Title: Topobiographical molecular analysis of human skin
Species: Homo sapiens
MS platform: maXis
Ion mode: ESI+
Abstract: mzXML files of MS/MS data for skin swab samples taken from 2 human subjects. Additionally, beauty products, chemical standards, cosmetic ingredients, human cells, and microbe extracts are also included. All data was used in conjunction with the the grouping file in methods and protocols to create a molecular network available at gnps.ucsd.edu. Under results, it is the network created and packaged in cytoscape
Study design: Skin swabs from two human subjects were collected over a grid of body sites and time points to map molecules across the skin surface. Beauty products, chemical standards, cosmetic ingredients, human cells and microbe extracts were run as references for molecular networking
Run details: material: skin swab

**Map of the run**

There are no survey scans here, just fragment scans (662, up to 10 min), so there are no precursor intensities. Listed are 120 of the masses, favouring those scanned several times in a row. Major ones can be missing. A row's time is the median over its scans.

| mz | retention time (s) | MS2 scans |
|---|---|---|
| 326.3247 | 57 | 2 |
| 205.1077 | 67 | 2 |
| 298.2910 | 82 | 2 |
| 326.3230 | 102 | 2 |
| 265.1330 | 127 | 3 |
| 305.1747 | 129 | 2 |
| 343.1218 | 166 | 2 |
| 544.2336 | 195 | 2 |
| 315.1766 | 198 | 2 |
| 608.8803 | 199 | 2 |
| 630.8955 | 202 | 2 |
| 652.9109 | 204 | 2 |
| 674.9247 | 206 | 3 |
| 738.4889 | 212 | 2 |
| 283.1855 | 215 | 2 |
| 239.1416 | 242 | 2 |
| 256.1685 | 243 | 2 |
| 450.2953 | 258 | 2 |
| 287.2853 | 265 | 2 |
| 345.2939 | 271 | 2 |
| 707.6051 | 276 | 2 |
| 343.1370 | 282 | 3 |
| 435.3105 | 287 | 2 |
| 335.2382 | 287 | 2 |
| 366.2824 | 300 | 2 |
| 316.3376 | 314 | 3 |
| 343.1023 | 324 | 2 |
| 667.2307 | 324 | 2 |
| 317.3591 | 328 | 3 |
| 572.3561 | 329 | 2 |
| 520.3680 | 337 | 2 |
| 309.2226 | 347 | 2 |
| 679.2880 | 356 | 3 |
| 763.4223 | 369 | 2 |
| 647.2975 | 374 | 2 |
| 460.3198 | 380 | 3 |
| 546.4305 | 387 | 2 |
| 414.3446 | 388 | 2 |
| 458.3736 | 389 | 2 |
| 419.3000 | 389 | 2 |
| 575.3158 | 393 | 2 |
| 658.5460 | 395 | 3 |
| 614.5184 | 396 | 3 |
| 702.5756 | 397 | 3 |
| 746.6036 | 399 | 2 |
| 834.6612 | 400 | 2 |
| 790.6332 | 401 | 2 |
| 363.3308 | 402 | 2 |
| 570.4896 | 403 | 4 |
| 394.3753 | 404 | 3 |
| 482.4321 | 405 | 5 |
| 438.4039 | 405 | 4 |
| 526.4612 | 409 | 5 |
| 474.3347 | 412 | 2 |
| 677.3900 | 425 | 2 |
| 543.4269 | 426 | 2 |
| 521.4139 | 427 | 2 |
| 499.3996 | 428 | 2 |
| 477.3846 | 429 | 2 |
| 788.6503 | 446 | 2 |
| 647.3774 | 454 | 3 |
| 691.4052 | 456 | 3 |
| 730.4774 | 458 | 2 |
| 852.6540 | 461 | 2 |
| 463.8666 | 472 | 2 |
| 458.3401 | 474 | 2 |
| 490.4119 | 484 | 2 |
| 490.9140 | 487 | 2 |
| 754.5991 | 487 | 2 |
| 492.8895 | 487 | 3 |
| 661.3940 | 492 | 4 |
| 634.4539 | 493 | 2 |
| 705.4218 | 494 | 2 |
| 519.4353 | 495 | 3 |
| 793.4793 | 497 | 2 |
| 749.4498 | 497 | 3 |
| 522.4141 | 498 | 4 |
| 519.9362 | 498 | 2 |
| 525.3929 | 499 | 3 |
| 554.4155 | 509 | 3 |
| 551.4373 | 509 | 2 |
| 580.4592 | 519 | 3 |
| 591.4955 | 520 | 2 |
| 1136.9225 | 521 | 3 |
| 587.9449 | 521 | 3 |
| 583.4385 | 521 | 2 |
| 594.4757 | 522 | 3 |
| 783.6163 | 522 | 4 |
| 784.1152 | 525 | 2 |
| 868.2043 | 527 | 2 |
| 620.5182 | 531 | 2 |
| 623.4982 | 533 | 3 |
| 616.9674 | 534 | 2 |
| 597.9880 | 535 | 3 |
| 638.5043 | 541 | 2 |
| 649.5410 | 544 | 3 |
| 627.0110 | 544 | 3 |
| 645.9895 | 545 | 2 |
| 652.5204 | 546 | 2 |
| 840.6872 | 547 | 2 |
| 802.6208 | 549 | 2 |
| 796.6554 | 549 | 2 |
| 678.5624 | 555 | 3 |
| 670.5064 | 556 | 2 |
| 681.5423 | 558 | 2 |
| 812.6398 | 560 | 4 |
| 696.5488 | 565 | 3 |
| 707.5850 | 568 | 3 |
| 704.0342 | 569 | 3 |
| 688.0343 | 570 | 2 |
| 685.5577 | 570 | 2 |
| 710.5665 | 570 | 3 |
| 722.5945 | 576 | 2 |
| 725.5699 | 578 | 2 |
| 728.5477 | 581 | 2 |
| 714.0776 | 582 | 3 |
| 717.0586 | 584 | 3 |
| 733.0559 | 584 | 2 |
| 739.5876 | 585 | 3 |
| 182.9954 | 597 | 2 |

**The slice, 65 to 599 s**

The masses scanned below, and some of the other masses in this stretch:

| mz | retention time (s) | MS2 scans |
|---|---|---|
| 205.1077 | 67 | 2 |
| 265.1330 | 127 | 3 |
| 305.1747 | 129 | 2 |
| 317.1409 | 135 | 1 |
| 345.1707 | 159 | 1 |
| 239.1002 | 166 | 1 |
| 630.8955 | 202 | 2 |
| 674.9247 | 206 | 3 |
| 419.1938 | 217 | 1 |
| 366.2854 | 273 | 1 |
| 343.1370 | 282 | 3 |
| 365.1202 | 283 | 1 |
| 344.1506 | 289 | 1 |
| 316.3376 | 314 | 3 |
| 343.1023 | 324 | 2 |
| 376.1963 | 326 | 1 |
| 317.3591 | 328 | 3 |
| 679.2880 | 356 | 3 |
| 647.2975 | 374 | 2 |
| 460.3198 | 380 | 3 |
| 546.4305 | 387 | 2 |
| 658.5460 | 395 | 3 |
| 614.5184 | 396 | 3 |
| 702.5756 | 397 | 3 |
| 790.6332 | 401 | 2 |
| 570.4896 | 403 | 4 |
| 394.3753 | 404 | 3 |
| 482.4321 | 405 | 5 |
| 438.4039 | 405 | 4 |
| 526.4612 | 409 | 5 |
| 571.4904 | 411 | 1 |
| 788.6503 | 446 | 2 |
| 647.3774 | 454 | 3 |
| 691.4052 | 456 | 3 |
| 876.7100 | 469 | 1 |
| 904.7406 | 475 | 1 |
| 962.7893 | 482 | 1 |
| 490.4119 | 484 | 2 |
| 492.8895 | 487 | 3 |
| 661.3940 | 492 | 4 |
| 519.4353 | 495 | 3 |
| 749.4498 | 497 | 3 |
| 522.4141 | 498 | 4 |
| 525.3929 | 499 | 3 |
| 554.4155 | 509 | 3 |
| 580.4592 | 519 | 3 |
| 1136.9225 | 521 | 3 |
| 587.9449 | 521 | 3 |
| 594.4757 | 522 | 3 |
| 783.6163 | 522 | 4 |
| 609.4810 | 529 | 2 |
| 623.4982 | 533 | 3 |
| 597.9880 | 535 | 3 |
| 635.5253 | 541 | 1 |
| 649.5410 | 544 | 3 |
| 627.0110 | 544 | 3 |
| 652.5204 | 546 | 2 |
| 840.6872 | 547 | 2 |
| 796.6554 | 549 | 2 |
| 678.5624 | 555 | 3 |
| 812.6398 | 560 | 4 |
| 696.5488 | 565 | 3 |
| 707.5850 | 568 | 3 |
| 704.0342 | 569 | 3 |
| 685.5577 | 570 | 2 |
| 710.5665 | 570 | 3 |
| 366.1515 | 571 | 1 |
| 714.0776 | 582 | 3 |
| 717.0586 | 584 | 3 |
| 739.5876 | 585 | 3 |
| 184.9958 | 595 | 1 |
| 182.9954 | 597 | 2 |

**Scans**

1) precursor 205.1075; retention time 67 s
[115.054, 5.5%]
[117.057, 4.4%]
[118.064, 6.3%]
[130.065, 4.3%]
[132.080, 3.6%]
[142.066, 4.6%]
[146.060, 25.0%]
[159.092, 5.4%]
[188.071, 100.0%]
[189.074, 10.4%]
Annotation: Likely calcium adduct ion: CaC6H19N3O2+. This scan alone may not settle the call. Estimated probability 0.51.

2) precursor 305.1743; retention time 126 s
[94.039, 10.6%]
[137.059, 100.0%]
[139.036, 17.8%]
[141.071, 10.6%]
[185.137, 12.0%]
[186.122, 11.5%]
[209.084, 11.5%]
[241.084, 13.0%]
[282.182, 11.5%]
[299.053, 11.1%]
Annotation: Tentative composition C18H25O4+. Estimated probability 0.61.
Assigned peaks:
- m/z 141.071 C11H9+
- m/z 137.059 C8H9O2+

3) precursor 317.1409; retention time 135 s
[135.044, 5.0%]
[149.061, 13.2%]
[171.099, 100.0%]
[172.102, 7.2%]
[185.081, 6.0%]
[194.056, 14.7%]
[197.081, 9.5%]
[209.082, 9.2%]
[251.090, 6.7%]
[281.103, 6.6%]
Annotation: Likely formula C18H20O5 ([M+H]+, ion C18H21O5+). This scan alone may not settle the call. Estimated probability 0.73.
Assigned peaks:
- m/z 251.090 C13H15O5+ (loss of C5H6)
- m/z 209.082 C11H13O4+
- m/z 197.081 C10H13O4+
- m/z 185.081 C9H13O4+
- m/z 171.099 C9H15O3+
- m/z 135.044 C8H7O2+

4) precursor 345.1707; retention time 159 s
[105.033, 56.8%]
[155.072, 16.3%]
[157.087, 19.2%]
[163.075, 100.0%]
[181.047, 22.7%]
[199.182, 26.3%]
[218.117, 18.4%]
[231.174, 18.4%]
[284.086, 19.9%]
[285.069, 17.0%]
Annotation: Tentative composition C20H25O5+.

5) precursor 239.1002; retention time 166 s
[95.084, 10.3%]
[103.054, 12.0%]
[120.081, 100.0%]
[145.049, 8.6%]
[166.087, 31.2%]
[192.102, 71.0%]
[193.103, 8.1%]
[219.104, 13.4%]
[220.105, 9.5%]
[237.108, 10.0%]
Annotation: Tentative composition C11H15N2O4+. Estimated probability 0.60.
Assigned peaks:
- m/z 166.087 C9H12NO2+ (loss of C2H3NO2)
- m/z 145.049 C6H9O4+ (loss of C5H6N2)
- m/z 120.081 C8H10N+
- m/z 103.054 C8H7+
- m/z 95.084 C7H11+

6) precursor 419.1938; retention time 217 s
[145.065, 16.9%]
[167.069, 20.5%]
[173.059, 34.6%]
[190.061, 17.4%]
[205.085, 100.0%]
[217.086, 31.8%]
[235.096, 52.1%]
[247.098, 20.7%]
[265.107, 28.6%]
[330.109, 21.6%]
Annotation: Reads as metal adduct ion. Estimated probability 0.56.

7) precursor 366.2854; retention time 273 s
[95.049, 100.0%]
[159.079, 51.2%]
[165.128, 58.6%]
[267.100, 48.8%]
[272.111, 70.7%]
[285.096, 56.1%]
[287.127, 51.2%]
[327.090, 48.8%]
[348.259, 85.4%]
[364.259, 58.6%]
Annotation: Tentative composition C18H40NO6+. This scan alone may not settle the call.

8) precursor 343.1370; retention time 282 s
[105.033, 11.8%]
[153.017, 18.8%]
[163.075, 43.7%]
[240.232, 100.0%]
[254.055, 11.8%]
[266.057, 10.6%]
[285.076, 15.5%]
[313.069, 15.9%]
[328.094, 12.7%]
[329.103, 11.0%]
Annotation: Reads as metal adduct ion. Estimated probability 0.54.

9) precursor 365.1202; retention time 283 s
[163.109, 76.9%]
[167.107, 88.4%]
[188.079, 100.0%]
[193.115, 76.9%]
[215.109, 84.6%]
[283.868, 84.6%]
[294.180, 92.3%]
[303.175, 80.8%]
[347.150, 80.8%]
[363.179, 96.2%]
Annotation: Tentative composition C16H22NaO8+. Another ion of the same compound would help confirm this.

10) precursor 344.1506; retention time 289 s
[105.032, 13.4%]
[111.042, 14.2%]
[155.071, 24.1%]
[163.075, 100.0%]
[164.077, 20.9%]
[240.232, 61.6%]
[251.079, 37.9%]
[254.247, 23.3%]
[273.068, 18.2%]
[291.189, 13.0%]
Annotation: Ion formula C19H22NO5+; adduct and structure open. This scan alone may not settle the call. Estimated probability 0.90.
Assigned peaks:
- m/z 163.075 C10H11O2+
- m/z 111.042 C6H7O2+
- m/z 105.032 C7H5O+

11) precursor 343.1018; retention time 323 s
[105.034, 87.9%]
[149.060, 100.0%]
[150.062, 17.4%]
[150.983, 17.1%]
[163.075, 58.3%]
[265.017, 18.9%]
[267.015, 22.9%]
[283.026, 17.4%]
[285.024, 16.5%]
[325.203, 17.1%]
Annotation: Likely calcium adduct ion: CaC18H23O2S+. Estimated probability 0.55.

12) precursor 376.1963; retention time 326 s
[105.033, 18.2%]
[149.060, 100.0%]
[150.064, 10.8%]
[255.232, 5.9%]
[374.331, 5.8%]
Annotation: Likely formula C17H26O8 ([M+NH4]+, ion C17H30NO8+). Estimated probability 0.83. Class: Benzene and substituted derivatives.
Candidates for C17H26O8 [M+NH4]+, with the chance of each:
- O=C(OCCOCCOCCOCCOCCOO)c1ccccc1 (in silico) 11%
- other 89%
Assigned peaks:
- m/z 149.060 C9H9O2+
- m/z 105.033 C7H5O+

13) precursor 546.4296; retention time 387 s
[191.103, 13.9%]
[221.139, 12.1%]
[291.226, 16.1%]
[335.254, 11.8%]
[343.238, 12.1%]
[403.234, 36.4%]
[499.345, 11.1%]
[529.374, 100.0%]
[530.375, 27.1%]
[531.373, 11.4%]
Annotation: Tentative composition C30H60NO7+. This scan alone may not settle the call. Much of the strong signal is not assigned to this ion.

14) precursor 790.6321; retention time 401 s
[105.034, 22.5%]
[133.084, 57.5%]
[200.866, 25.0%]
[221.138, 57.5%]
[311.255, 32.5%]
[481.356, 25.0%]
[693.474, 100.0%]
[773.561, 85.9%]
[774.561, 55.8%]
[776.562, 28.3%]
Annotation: Tentative composition C44H89NO8P+.

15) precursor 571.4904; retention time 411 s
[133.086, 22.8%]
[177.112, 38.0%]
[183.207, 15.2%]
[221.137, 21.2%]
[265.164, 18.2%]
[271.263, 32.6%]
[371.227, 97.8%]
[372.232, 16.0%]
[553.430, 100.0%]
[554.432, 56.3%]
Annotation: Tentative composition C32H68NaO6+. Another ion of the same compound would help confirm this.

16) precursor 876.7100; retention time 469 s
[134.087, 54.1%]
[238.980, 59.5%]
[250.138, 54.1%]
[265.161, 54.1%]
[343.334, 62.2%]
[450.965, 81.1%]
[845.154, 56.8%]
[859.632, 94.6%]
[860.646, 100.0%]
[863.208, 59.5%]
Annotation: Tentative composition C56H94NO6+. This scan alone may not settle the call.

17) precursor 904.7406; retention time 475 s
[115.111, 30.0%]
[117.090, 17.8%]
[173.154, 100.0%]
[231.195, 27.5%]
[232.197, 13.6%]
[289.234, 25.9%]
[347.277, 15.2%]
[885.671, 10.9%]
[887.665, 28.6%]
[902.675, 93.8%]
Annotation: Tentative composition C58H98NO6+.
Assigned peaks:
- m/z 347.277 C19H39O5+
- m/z 289.234 C16H33O4+
- m/z 231.195 C13H27O3+
- m/z 173.154 C10H21O2+
- m/z 117.090 C6H13O2+
- m/z 115.111 C7H15O+

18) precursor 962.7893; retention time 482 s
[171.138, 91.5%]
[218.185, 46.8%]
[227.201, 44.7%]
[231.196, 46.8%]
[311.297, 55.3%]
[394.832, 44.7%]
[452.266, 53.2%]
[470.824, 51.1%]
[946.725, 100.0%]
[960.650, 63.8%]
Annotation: Tentative composition C54H108NO12+. Another ion of the same compound would help confirm this.

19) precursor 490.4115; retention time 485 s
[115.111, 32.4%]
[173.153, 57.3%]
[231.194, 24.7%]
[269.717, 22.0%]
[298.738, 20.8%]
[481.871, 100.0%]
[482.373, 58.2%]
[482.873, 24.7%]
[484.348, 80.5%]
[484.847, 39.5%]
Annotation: Tentative composition C27H56NO6+. This scan alone may not settle the call. Much of the strong signal is not assigned to this ion.

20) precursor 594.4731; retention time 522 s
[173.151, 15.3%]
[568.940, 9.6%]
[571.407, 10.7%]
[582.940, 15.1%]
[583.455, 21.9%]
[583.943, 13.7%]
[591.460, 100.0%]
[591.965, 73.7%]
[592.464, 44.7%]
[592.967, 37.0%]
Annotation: Tentative composition C35H64NO6+. This scan alone may not settle the call. Much of the strong signal is not assigned to this ion.

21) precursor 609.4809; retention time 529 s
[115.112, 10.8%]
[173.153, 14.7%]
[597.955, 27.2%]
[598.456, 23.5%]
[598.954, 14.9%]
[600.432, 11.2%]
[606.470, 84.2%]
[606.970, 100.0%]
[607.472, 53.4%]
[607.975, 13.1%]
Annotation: Tentative composition C35H65N2O6+. Another ion of the same compound would help confirm this.

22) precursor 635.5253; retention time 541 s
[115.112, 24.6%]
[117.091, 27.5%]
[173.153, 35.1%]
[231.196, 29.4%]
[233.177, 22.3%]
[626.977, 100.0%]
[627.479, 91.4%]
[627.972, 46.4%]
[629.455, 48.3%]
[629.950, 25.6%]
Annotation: Tentative composition C39H71O6+. This scan alone may not settle the call.

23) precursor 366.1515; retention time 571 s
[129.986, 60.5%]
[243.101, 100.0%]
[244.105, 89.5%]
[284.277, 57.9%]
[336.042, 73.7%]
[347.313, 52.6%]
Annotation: Tentative composition C16H25NNaO7+. Another ion of the same compound would help confirm this. Estimated probability 0.77.
Assigned peaks:
- m/z 243.101 C15H15O3+

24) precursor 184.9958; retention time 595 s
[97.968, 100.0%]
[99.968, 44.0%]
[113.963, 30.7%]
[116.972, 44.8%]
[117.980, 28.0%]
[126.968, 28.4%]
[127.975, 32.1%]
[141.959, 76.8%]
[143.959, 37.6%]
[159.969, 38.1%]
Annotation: Reads as inorganic or metal-containing ion. Estimated probability 0.80.

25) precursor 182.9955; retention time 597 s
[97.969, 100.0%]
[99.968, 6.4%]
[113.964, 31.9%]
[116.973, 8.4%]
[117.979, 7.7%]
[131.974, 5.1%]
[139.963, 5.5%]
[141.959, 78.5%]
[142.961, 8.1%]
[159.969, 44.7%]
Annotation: Reads as inorganic or metal-containing ion. Estimated probability 0.80.

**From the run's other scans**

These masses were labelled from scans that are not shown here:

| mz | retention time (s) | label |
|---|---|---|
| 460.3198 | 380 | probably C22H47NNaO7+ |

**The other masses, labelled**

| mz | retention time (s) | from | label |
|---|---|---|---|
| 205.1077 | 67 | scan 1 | probably a calcium adduct ion |
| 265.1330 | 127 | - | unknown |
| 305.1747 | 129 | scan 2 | tentatively C18H25O4+ |
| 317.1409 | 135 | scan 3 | probably C18H20O5 [M+H]+ |
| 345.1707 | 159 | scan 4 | tentatively C20H25O5+ |
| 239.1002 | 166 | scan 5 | tentatively C11H15N2O4+ |
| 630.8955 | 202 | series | probably a PEG-type polymer or detergent, in a series 44.026 Da apart in neutral mass |
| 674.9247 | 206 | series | probably a PEG-type polymer or detergent, in a series 44.026 Da apart in neutral mass |
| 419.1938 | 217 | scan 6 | probably a metal adduct ion |
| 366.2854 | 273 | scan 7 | tentatively C18H40NO6+ |
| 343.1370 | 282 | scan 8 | probably a metal adduct ion |
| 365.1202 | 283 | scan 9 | tentatively C16H22NaO8+ |
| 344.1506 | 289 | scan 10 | probably C19H22NO5+ |
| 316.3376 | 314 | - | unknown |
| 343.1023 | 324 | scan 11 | probably a calcium adduct ion |
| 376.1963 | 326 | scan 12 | probably C17H26O8 [M+NH4]+ |
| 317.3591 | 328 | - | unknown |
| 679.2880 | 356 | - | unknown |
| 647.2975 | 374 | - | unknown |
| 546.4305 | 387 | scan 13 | tentatively C30H60NO7+ (the spectrum may be mixed), in a PEG-type series, so probably a contaminant |
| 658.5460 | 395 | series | probably a PEG-type polymer or detergent, in a series 44.026 Da apart in neutral mass |
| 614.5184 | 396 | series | probably a PEG-type polymer or detergent, in a series 44.026 Da apart in neutral mass |
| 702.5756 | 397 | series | probably a PEG-type polymer or detergent, in a series 44.026 Da apart in neutral mass |
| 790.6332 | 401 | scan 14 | tentatively C44H89NO8P+, in a PEG-type series, so probably a contaminant |
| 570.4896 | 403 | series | probably a PEG-type polymer or detergent, in a series 44.026 Da apart in neutral mass |
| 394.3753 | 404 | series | probably a PEG-type polymer or detergent, in a series 44.026 Da apart in neutral mass |
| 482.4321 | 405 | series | probably a PEG-type polymer or detergent, in a series 44.026 Da apart in neutral mass |
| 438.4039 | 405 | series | probably a PEG-type polymer or detergent, in a series 44.026 Da apart in neutral mass |
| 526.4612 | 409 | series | probably a PEG-type polymer or detergent, in a series 44.026 Da apart in neutral mass |
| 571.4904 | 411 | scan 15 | tentatively C32H68NaO6+ |
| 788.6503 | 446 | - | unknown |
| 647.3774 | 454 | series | probably a PEG-type polymer or detergent, in a series 44.026 Da apart in neutral mass |
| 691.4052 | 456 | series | probably a PEG-type polymer or detergent, in a series 44.026 Da apart in neutral mass |
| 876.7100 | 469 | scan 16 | tentatively C56H94NO6+ |
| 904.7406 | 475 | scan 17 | tentatively C58H98NO6+ |
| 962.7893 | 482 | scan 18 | tentatively C54H108NO12+ |
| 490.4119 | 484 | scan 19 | tentatively C27H56NO6+ (the spectrum may be mixed) |
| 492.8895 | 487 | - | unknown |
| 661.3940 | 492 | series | probably a PEG-type polymer or detergent, in a series 44.026 Da apart in neutral mass |
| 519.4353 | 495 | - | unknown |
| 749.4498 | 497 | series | probably a PEG-type polymer or detergent, in a series 44.026 Da apart in neutral mass |
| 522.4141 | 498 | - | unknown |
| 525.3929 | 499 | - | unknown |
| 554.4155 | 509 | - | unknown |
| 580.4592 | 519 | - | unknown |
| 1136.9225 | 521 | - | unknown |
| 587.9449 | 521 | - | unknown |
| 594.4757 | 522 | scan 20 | tentatively C35H64NO6+ (the spectrum may be mixed) |
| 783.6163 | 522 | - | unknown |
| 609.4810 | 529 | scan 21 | tentatively C35H65N2O6+ |
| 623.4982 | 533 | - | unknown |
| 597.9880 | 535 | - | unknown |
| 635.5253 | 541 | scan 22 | tentatively C39H71O6+ |
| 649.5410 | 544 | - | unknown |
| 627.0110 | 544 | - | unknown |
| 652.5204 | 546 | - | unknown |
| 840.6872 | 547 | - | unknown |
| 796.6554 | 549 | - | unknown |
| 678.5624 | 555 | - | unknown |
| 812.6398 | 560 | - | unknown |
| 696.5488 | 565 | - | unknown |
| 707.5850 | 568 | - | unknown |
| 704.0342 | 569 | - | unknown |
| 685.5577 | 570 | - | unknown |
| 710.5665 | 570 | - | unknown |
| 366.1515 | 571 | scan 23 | tentatively C16H25NNaO7+ |
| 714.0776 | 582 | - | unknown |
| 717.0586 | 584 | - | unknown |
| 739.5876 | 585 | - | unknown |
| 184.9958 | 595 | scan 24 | probably an inorganic or metal-containing ion |
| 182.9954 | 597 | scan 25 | probably an inorganic or metal-containing ion |